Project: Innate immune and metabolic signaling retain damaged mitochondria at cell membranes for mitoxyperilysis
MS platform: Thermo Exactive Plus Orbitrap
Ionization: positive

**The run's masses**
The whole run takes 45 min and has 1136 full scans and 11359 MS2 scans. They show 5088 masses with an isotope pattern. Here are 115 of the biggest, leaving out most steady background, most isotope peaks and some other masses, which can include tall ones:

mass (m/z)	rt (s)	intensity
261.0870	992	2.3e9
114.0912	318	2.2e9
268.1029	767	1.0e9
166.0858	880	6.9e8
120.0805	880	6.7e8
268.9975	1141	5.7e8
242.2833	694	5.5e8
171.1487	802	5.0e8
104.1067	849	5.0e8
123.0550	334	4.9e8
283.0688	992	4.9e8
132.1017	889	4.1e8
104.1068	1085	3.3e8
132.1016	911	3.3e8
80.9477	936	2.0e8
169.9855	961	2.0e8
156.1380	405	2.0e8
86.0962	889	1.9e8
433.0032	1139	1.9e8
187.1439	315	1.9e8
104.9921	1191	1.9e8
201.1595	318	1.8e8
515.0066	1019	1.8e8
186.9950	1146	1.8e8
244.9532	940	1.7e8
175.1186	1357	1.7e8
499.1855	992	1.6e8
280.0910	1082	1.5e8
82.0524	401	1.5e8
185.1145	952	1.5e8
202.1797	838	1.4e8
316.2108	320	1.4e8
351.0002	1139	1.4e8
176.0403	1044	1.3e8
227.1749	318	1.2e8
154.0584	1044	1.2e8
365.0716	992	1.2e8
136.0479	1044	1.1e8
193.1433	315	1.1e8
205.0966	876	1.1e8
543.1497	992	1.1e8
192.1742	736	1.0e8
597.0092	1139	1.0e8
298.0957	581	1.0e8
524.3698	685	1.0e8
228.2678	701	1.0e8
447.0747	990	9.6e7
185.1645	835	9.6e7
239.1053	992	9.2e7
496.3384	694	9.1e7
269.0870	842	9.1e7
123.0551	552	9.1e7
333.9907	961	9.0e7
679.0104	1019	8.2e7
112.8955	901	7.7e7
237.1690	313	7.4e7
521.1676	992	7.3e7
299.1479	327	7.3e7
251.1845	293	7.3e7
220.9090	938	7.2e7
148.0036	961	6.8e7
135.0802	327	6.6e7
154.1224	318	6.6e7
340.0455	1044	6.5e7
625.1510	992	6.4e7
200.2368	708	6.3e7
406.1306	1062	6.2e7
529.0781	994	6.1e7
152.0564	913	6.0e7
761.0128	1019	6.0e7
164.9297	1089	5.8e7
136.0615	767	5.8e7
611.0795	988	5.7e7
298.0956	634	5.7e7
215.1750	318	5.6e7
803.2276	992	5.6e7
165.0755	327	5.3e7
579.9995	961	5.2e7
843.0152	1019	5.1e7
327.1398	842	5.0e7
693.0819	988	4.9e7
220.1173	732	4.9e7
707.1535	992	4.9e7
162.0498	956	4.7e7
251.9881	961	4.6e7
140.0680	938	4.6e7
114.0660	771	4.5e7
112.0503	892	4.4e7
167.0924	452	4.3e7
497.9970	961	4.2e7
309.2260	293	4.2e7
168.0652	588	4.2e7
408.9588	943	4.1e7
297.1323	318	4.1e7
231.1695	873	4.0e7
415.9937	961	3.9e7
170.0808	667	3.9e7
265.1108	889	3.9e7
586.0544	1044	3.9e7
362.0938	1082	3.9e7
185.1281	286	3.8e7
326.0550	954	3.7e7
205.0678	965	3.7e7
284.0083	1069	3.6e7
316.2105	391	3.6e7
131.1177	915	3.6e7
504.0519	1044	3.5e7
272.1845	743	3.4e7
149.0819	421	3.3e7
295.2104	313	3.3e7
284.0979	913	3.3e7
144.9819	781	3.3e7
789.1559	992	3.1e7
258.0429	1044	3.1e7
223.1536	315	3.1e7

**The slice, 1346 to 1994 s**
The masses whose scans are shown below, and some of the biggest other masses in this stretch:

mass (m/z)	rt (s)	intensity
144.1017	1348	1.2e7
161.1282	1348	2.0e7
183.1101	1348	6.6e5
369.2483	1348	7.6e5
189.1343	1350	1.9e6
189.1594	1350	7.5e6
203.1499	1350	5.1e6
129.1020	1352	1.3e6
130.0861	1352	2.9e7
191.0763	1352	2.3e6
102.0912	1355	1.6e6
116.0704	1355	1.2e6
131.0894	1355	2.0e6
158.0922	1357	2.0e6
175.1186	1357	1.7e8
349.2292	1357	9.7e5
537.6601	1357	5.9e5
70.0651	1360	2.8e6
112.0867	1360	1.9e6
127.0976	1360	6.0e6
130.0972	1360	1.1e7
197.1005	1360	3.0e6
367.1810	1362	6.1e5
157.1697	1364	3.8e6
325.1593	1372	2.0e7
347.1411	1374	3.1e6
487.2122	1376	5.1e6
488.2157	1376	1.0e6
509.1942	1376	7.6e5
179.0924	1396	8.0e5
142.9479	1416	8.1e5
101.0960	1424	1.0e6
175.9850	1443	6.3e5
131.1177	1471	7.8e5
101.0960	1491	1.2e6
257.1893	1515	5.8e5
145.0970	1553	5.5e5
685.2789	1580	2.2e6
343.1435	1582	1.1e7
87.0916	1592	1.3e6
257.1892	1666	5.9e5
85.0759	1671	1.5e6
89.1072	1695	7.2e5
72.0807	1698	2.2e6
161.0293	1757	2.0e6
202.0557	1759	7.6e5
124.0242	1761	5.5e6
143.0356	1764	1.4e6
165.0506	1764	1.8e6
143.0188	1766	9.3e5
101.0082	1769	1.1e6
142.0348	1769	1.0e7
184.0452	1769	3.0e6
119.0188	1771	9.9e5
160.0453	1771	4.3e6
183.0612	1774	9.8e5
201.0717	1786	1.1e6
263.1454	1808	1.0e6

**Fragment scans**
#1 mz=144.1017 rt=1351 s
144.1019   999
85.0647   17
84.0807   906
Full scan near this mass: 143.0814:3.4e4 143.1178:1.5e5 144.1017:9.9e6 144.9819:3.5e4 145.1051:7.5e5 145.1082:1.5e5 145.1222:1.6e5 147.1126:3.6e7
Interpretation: The ion is C7H14NO2+. (p = 0.96).
Peak formulas, by exact mass: 144.1019: C7H14NO2+ precursor; 84.0807: C5H10N+ (loss of C2H4O2)

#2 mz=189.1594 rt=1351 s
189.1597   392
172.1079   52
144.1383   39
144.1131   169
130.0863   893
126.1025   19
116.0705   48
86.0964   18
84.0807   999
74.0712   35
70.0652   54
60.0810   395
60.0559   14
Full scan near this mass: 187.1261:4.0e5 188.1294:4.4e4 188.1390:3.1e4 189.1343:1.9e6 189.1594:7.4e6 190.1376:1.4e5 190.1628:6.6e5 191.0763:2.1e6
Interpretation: The ion is C9H21N2O2+. (p = 1.00). Class: Carboxylic acids and derivatives.
Peak formulas, by exact mass: 189.1597: C9H21N2O2+ precursor; 130.0863: C6H12NO2+ (loss of C3H9N); 116.0705: C5H10NO2+ (loss of C4H11N); 84.0807: C5H10N+; 70.0652: C4H8N+; 60.0810: C3H10N+

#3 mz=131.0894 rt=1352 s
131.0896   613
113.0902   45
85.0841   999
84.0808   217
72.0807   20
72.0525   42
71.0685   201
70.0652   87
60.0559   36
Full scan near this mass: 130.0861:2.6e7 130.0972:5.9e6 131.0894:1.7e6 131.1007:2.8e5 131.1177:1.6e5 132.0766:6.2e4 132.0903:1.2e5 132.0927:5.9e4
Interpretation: Best ion formula, uncertain: C6H12NO2+. What was isolated is the M+1 isotope of that ion.

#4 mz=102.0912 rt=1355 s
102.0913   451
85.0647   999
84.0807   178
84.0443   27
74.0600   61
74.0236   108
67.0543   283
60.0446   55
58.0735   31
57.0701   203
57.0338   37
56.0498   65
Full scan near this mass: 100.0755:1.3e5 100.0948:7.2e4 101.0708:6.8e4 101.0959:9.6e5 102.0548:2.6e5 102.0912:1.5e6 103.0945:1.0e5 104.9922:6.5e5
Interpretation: The ion is C5H12NO+. (p = 1.00).
Peak formulas, by exact mass: 102.0913: C5H12NO+ precursor; 85.0647: C5H9O+ (loss of NH3); 84.0807: C5H10N+ (loss of H2O); 74.0600: C3H8NO+ (loss of C2H4); 67.0543: C5H7+ (loss of H2O + NH3); 60.0446: C2H6NO+ (loss of C3H6); 57.0701: C4H9+ (loss of CH3NO); 56.0498: C3H6N+ (loss of C2H6O)

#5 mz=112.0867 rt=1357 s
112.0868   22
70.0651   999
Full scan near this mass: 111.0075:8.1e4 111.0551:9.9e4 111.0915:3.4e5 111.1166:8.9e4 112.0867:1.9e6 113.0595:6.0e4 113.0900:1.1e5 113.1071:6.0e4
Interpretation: The ion is C5H10N3+. This scan alone may not settle the call. (p = 0.97).
Peak formulas, by exact mass: 112.0868: C5H10N3+ precursor; 70.0651: C4H8N+ (loss of CH2N2)

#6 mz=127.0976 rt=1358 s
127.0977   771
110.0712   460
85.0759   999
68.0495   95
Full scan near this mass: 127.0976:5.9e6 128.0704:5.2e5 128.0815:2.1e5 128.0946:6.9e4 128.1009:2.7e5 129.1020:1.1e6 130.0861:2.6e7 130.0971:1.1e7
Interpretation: Ion C5H11N4+, likely [M+H]+ of C5H10N4; structure open. (p = 0.87). Class: Organonitrogen compounds.
Peak formulas, by exact mass: 127.0977: C5H11N4+ precursor; 110.0712: C5H8N3+ (loss of NH3); 85.0759: C4H9N2+ (loss of CH2N2); 68.0495: C4H6N+ (loss of CH5N3)
Chance of each structure for C5H10N4 [M+H]+: 2-(3-cyanopropyl)guanidine, N#CCCCN=C(N)N (0.49); 5,6-dihydro-1H-pyridazine-2-carboximidamide, N=C(N)N1C=CCCN1 (0.04); none of these (0.47)

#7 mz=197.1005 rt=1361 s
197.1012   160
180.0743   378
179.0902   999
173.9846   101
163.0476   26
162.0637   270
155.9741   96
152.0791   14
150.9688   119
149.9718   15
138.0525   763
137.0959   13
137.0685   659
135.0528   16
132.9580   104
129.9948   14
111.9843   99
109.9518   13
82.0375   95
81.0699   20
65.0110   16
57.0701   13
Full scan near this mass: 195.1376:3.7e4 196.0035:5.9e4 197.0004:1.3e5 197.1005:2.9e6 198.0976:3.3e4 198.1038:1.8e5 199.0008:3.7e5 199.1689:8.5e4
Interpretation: C6H14N4O2, seen as [M+Na]+. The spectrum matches Arginine, N=C(N)NCCCC(N)C(=O)O (MSI level 2). Compound class: Organic acids and derivatives / Carboxylic acids and derivatives.
Peak formulas, by exact mass: 197.1012: C6H14N4NaO2+ precursor; 180.0743: C6H11N3NaO2+ (loss of NH3); 179.0902: C6H12N4NaO+ (loss of H2O); 138.0525: C5H9NNaO2+ (loss of CH5N3); 137.0685: C5H10N2NaO+ (loss of CH4N2O)

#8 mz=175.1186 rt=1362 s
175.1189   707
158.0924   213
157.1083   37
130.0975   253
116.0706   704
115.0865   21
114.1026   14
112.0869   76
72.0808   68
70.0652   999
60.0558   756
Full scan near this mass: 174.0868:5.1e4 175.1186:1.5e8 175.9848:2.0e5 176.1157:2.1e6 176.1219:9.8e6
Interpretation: Appears at about the same time as scan 7, and the two masses fit one molecule, C6H14N4O2, as [M+Na]+ there and [M+H]+ here. [M+H]+ of Arginine (C6H14N4O2); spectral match. N=C(N)NCCCC(N)C(=O)O.
Peak formulas, by exact mass: 175.1189: C6H15N4O2+ precursor; 158.0924: C6H12N3O2+ (loss of NH3); 157.1083: C6H13N4O+ (loss of H2O); 130.0975: C5H12N3O+ (loss of CH3NO); 116.0706: C5H10NO2+ (piece *CCCC(N)C(=O)O); 115.0865: C5H11N2O+ (loss of CH4N2O); 114.1026: C5H12N3+ (loss of CH3NO2); 112.0869: C5H10N3+ (loss of CH5NO2); 72.0808: C4H10N+; 70.0652: C4H8N+

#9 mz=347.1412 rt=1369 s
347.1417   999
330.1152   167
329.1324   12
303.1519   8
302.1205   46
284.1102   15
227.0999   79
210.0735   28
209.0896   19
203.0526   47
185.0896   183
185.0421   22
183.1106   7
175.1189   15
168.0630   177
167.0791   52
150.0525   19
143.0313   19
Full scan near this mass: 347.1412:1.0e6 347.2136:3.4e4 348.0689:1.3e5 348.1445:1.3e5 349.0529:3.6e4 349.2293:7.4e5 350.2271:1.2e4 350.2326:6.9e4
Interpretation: Ion C12H24N2NaO8+, likely [M+Na]+ of C12H24N2O8; structure open. (p = 0.99).
Peak formulas, by exact mass: 347.1417: C12H24N2NaO8+ precursor; 330.1152: C12H21NNaO8+ (loss of NH3); 329.1324: C12H22N2NaO7+ (loss of H2O); 303.1519: C11H24N2NaO6+ (loss of CO2); 302.1205: C11H21NNaO7+ (loss of CH3NO); 284.1102: C11H19NNaO6+ (loss of CH5NO2); 227.0999: C8H16N2NaO4+; 210.0735: C8H13NNaO4+; 209.0896: C8H14N2NaO3+; 203.0526: C6H12NaO6+; 185.0896: C6H14N2NaO3+; 185.0421: C6H10NaO5+; 168.0630: C6H11NNaO3+; 167.0791: C6H12N2NaO2+; 150.0525: C6H9NNaO2+; 143.0313: C4H8NaO4+
Chance of each structure for C12H24N2O8 [M+Na]+: 5-(beta-galactosyloxy)-lysine, NCC(CCC(N)C(=O)O)OC1OC(CO)C(O)C(O)C1O (0.21); NCC(O)CCC(NC1OC(CO)C(O)C(O)C1O)C(=O)O (0.03); none of these (0.76)

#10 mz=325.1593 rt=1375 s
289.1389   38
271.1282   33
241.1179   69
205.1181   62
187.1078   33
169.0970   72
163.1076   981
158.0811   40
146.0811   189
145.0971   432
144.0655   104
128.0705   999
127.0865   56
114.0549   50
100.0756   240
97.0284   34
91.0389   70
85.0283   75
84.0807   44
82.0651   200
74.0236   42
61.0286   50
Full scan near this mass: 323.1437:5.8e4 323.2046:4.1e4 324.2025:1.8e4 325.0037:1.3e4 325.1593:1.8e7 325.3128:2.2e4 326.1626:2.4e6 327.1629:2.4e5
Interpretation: Comes out with scan 9, and together they fit one molecule, C12H24N2O8, as [M+Na]+ there and [M+H]+ here. Likely 5-(beta-galactosyloxy)-lysine, NCC(CCC(N)C(=O)O)OC1OC(CO)C(O)C(O)C1O or a close isomer (C12H24N2O8, [M+H]+). (p = 0.72). Class: Fatty Acyls.
Peak formulas, by exact mass: 241.1179: C11H17N2O4+; 205.1181: C8H17N2O4+; 169.0970: C8H13N2O2+; 163.1076: C6H15N2O3+; 146.0811: C6H12NO3+; 145.0971: C6H13N2O2+; 144.0655: C6H10NO3+; 128.0705: C6H10NO2+; 127.0865: C6H11N2O+; 114.0549: C5H8NO2+; 100.0756: C5H10NO+; 91.0389: C3H7O3+; 85.0283: C4H5O2+; 84.0807: C5H10N+; 82.0651: C5H8N+; 74.0236: C2H4NO2+; 61.0286: C2H5O2+

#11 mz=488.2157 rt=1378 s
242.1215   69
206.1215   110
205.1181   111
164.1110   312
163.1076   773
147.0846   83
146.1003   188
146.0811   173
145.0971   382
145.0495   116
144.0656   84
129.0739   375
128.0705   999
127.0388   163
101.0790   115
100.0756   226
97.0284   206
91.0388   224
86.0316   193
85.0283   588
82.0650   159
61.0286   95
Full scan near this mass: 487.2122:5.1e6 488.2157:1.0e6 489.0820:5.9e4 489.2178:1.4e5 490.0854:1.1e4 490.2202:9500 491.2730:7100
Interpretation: Likely Glucosylgalactosyl hydroxylysine, NCC(CCC(N)C(=O)O)OC1OC(CO)C(O)C(O)C1OC1OC(CO)C(O)C(O)C1O or a close isomer (C18H34N2O13, [M+H]+). (p = 0.74) Class: Fatty Acyls. What was isolated is the M+1 isotope of that ion.

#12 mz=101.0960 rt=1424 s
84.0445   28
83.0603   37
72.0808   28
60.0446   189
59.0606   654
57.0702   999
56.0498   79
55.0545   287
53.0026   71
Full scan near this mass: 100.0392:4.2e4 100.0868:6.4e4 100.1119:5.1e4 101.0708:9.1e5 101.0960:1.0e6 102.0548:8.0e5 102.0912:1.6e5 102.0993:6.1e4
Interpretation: Ion C6H13O+, likely [M+H]+ of C6H12O; structure open. (p = 0.90) Class: Organooxygen compounds. The spectrum may be mixed.
Peak formulas, by exact mass: 57.0702: C4H9+ (loss of C2H4O); 55.0545: C4H7+ (loss of C2H6O)
Chance of each structure: n-Butyl vinyl ether, C=COCCCC as [M+H]+ (0.16); 2-Butoxyethanol, CCCCOCCO as [M+H-H2O]+ (0.04); 1-ethenoxy-2-methylpropane, C=COCC(C)C as [M+H]+ (0.04); 3-methylpentanal, CCC(C)CC=O as [M+H]+ (0.03); 3,3-Dimethylbutyraldehyde, CC(C)(C)CC=O as [M+H]+ (0.03); none of these (0.70)

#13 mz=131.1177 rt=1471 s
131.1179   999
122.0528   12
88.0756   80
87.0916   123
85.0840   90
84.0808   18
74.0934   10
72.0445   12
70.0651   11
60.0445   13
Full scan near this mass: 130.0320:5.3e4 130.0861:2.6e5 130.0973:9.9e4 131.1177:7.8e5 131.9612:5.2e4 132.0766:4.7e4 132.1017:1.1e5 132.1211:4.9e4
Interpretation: Ion C6H15N2O+, likely [M+H]+ of C6H14N2O; structure open. (p = 0.90).
Peak formulas, by exact mass: 131.1179: C6H15N2O+ precursor; 88.0756: C4H10NO+ (loss of C2H5N); 87.0916: C4H11N2+ (loss of C2H4O); 84.0808: C5H10N+ (loss of CH5NO); 72.0445: C3H6NO+ (loss of C3H9N); 70.0651: C4H8N+ (loss of C2H7NO); 60.0445: C2H6NO+ (loss of C4H9N)
Chance of each structure for C6H14N2O [M+H]+: 1-Piperazineethanol, OCCN1CCNCC1 (0.16); none of these (0.84)

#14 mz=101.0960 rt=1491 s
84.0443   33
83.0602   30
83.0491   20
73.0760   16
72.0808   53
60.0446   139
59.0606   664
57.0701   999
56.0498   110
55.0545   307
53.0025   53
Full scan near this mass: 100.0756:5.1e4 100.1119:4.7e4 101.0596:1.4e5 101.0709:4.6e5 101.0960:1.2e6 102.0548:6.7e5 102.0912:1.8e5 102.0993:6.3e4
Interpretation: Ion C6H13O+, likely [M+H]+ of C6H12O; structure open. (p = 0.90).
Peak formulas, by exact mass: 57.0701: C4H9+ (loss of C2H4O); 55.0545: C4H7+ (loss of C2H6O)
Chance of each structure: n-Butyl vinyl ether, C=COCCCC as [M+H]+ (0.16); 2-Butoxyethanol, CCCCOCCO as [M+H-H2O]+ (0.04); 1-ethenoxy-2-methylpropane, C=COCC(C)C as [M+H]+ (0.04); 3-methylpentanal, CCC(C)CC=O as [M+H]+ (0.03); 3,3-Dimethylbutyraldehyde, CC(C)(C)CC=O as [M+H]+ (0.03); none of these (0.70)

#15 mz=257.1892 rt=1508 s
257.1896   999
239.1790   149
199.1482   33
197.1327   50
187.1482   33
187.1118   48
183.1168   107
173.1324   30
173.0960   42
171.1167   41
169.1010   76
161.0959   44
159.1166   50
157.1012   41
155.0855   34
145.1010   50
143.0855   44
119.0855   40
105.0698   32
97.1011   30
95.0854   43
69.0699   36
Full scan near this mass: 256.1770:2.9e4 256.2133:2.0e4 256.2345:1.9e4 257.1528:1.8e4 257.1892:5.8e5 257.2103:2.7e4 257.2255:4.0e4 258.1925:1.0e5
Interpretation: The ion is C18H25O+. (p = 0.99).
Peak formulas, by exact mass: 257.1896: C18H25O+ precursor; 239.1790: C18H23+ (loss of H2O); 199.1482: C15H19+ (loss of C3H6O); 197.1327: C15H17+ (loss of C3H8O); 187.1482: C14H19+ (loss of C4H6O); 187.1118: C13H15O+ (loss of C5H10); 183.1168: C14H15+ (loss of C4H10O); 173.1324: C13H17+ (loss of C5H8O); 173.0960: C12H13O+ (loss of C6H12); 171.1167: C13H15+ (loss of C5H10O); 169.1010: C13H13+ (loss of C5H12O); 161.0959: C11H13O+ (loss of C7H12); 159.1166: C12H15+ (loss of C6H10O); 157.1012: C12H13+; 155.0855: C12H11+; 145.1010: C11H13+; 143.0855: C11H11+; 119.0855: C9H11+; 105.0698: C8H9+; 97.1011: C7H13+; 95.0854: C7H11+; 69.0699: C5H9+

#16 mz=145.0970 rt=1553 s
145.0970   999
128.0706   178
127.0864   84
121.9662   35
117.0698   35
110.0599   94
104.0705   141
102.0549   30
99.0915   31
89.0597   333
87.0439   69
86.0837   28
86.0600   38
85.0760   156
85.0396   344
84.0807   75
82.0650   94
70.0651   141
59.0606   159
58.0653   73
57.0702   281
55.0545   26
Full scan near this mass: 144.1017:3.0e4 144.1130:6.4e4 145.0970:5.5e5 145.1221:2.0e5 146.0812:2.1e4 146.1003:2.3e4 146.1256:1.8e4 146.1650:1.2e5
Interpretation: Best ion formula, uncertain: C6H13N2O2+. (p = 0.89).
Peak formulas, by exact mass: 145.0970: C6H13N2O2+ precursor; 128.0706: C6H10NO2+ (loss of NH3); 127.0864: C6H11N2O+ (loss of H2O); 110.0599: C6H8NO+ (loss of H2O + NH3); 104.0705: C4H10NO2+ (loss of C2H3N); 102.0549: C4H8NO2+ (loss of C2H5N); 99.0915: C5H11N2+ (loss of CH2O2); 89.0597: C4H9O2+ (loss of C2H4N2); 87.0439: C4H7O2+ (loss of C2H6N2); 86.0600: C4H8NO+ (loss of C2H5NO); 85.0760: C4H9N2+ (loss of C2H4O2); 85.0396: C3H5N2O+ (loss of C3H8O); 84.0807: C5H10N+ (loss of CH3NO2); 82.0650: C5H8N+ (loss of CH5NO2); 70.0651: C4H8N+ (loss of C2H5NO2); 59.0606: C2H7N2+ (loss of C4H6O2); 58.0653: C3H8N+ (loss of C3H5NO2); 57.0702: C4H9+ (loss of C2H4N2O2); 55.0545: C4H7+ (loss of C2H6N2O2)

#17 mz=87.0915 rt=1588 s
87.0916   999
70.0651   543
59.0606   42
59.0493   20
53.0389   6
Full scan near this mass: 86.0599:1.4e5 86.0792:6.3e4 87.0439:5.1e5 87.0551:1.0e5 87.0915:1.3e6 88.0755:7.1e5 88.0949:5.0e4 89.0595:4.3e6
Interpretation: Ion C4H11N2+, likely [M+H]+ of C4H10N2; structure open. (p = 0.87).
Peak formulas, by exact mass: 87.0916: C4H11N2+ precursor; 70.0651: C4H8N+ (loss of NH3); 59.0606: C2H7N2+ (loss of C2H4)

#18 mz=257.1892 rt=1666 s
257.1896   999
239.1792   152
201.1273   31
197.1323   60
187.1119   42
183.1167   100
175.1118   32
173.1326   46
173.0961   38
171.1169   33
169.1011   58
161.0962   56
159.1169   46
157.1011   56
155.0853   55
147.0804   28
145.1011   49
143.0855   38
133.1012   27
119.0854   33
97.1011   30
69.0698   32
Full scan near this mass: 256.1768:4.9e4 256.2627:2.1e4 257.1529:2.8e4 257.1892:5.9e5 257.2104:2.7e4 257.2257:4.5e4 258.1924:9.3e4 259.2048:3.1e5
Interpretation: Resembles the [M+H-2H2O]+ spectrum of 12-Hydroxy lauric acid (O=C(O)CCCCCCCCCCCO, m/z 181.1587); the precursor differs by +C6H4. (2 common, 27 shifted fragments) That gives C18H25O+. The scaffold is a hypothesis.
Peak formulas, by exact mass: 257.1896: C18H25O+ precursor; 239.1792: C18H23+ (loss of H2O); 201.1273: C14H17O+ (loss of C4H8); 197.1323: C15H17+ (loss of C3H8O); 187.1119: C13H15O+ (loss of C5H10); 183.1167: C14H15+ (loss of C4H10O); 175.1118: C12H15O+ (loss of C6H10); 173.1326: C13H17+ (loss of C5H8O); 173.0961: C12H13O+ (loss of C6H12); 171.1169: C13H15+ (loss of C5H10O); 169.1011: C13H13+ (loss of C5H12O); 161.0962: C11H13O+ (loss of C7H12); 159.1169: C12H15+ (loss of C6H10O); 157.1011: C12H13+; 155.0853: C12H11+; 147.0804: C10H11O+; 145.1011: C11H13+; 143.0855: C11H11+; 133.1012: C10H13+; 97.1011: C7H13+; 69.0698: C5H9+

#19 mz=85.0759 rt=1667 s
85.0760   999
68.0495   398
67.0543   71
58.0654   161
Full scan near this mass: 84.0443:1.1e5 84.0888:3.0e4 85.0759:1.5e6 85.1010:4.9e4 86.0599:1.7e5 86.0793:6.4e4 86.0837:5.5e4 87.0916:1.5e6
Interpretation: Ion C4H9N2+, likely [M+H]+ of C4H8N2; structure open. (p = 0.71).
Peak formulas, by exact mass: 85.0760: C4H9N2+ precursor; 68.0495: C4H6N+ (loss of NH3); 58.0654: C3H8N+ (loss of HCN)
Chance of each structure for C4H8N2 [M+H]+: 4-aminobutanenitrile, N#CCCCN (0.06); 2-methylpropane-1,3-diimine, CC(C=N)C=N (0.04); none of these (0.90)

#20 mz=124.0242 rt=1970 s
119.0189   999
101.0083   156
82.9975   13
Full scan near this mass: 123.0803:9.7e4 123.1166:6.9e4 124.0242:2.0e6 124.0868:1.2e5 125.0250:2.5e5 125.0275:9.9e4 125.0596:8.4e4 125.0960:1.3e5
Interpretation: Probably not a sample metabolite as such: magnesium adduct ion, MgC4H6NO2+. (p = 0.91)

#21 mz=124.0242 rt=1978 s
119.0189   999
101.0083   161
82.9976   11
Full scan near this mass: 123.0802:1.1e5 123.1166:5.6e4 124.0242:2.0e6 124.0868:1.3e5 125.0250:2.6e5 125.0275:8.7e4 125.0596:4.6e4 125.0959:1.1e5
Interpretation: Probably not a sample metabolite as such: magnesium adduct ion, MgC4H6NO2+. (p = 0.91)

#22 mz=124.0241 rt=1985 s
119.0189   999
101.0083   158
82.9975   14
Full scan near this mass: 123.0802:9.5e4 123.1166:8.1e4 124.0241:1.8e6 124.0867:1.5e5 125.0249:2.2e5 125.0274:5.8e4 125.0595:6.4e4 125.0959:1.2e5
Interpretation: Probably not a sample metabolite as such: magnesium adduct ion, MgC4H6NO2+. (p = 0.91)

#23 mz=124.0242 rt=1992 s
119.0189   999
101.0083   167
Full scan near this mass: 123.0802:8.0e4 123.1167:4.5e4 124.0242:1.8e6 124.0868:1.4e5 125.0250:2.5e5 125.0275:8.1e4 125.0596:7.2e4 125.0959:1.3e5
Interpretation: Probably not a sample metabolite as such: magnesium adduct ion, MgC4H6NO2+. This scan alone may not settle the call. (p = 0.89)

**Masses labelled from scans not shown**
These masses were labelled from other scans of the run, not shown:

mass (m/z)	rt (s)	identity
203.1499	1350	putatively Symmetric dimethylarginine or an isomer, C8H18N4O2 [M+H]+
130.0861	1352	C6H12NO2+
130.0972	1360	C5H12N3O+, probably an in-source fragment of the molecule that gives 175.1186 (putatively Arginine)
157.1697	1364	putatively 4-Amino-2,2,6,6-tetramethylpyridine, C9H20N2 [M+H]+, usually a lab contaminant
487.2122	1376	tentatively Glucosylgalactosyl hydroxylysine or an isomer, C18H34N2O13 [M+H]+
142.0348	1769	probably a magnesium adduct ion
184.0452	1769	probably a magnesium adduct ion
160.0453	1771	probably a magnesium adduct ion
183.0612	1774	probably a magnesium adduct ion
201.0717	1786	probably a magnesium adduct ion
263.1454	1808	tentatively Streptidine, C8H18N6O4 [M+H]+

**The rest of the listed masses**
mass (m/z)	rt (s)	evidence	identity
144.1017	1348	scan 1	C7H14NO2+
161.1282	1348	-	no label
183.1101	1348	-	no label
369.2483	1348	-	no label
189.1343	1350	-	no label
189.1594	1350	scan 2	C9H21N2O2+
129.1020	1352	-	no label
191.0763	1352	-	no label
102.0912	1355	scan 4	C5H12NO+
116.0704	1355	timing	probably an in-source fragment of the molecule that gives 175.1186 (putatively Arginine)
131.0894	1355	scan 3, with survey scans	probably an isotope peak of 130.0861
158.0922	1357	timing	probably [M+H-NH3]+ of the molecule that gives 175.1186 (putatively Arginine)
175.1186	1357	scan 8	putatively Arginine, C6H14N4O2 [M+H]+
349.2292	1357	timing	probably [2M+H]+ of the molecule that gives 175.1186 (putatively Arginine)
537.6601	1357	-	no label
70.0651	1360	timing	probably an in-source fragment of the molecule that gives 175.1186 (putatively Arginine)
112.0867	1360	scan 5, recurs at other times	probably C5H10N3+ (perhaps background, or a peak's tail)
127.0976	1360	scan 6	probably C5H10N4 [M+H]+
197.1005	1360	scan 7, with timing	probably [M+Na]+ of the molecule that gives 175.1186 (putatively Arginine)
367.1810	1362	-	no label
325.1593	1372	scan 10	likely 5-(beta-galactosyloxy)-lysine or an isomer, C12H24N2O8 [M+H]+
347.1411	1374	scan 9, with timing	probably [M+Na]+ of the molecule that gives 325.1593 (likely 5-(beta-galactosyloxy)-lysine or an isomer)
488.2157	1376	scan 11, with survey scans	probably an isotope peak of 487.2122
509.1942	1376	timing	probably [M+Na]+ of the molecule that gives 487.2122 (tentatively Glucosylgalactosyl hydroxylysine or an isomer)
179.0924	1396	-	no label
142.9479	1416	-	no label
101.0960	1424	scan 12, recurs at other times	probably C6H12O [M+H]+ (the spectrum may be mixed) (perhaps background, or a peak's tail)
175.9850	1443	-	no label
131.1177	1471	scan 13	probably C6H14N2O [M+H]+
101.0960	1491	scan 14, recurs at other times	probably C6H12O [M+H]+ (perhaps background, or a peak's tail)
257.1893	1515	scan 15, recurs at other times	C18H25O+ (perhaps background, or a peak's tail)
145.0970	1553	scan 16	tentatively C6H13N2O2+
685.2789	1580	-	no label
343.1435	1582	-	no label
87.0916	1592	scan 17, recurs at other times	probably C4H10N2 [M+H]+ (perhaps background, or a peak's tail)
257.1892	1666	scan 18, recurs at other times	C18H25O+ (perhaps background, or a peak's tail)
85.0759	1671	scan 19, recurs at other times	probably C4H8N2 [M+H]+ (perhaps background, or a peak's tail)
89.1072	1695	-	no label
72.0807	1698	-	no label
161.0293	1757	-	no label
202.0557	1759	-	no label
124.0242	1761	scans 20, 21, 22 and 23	probably a magnesium adduct ion
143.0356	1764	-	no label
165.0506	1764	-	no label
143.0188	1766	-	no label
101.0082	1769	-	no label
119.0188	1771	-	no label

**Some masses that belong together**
- At 1357 s, 7 masses probably come from one molecule, putatively Arginine (C6H14N4O2): 175.1186 [M+H]+, 197.1005 [M+Na]+, 349.2292 [2M+H]+, 158.0922 [M+H-NH3]+, 70.0651 fragment, 116.0704 fragment and 130.0972 fragment.
- At 1372 s, 2 masses probably come from one molecule, likely 5-(beta-galactosyloxy)-lysine or an isomer (C12H24N2O8): 325.1593 [M+H]+ and 347.1411 [M+Na]+.
- At 1376 s, 2 masses probably come from one molecule, tentatively Glucosylgalactosyl hydroxylysine or an isomer (C18H34N2O13): 487.2122 [M+H]+ and 509.1942 [M+Na]+.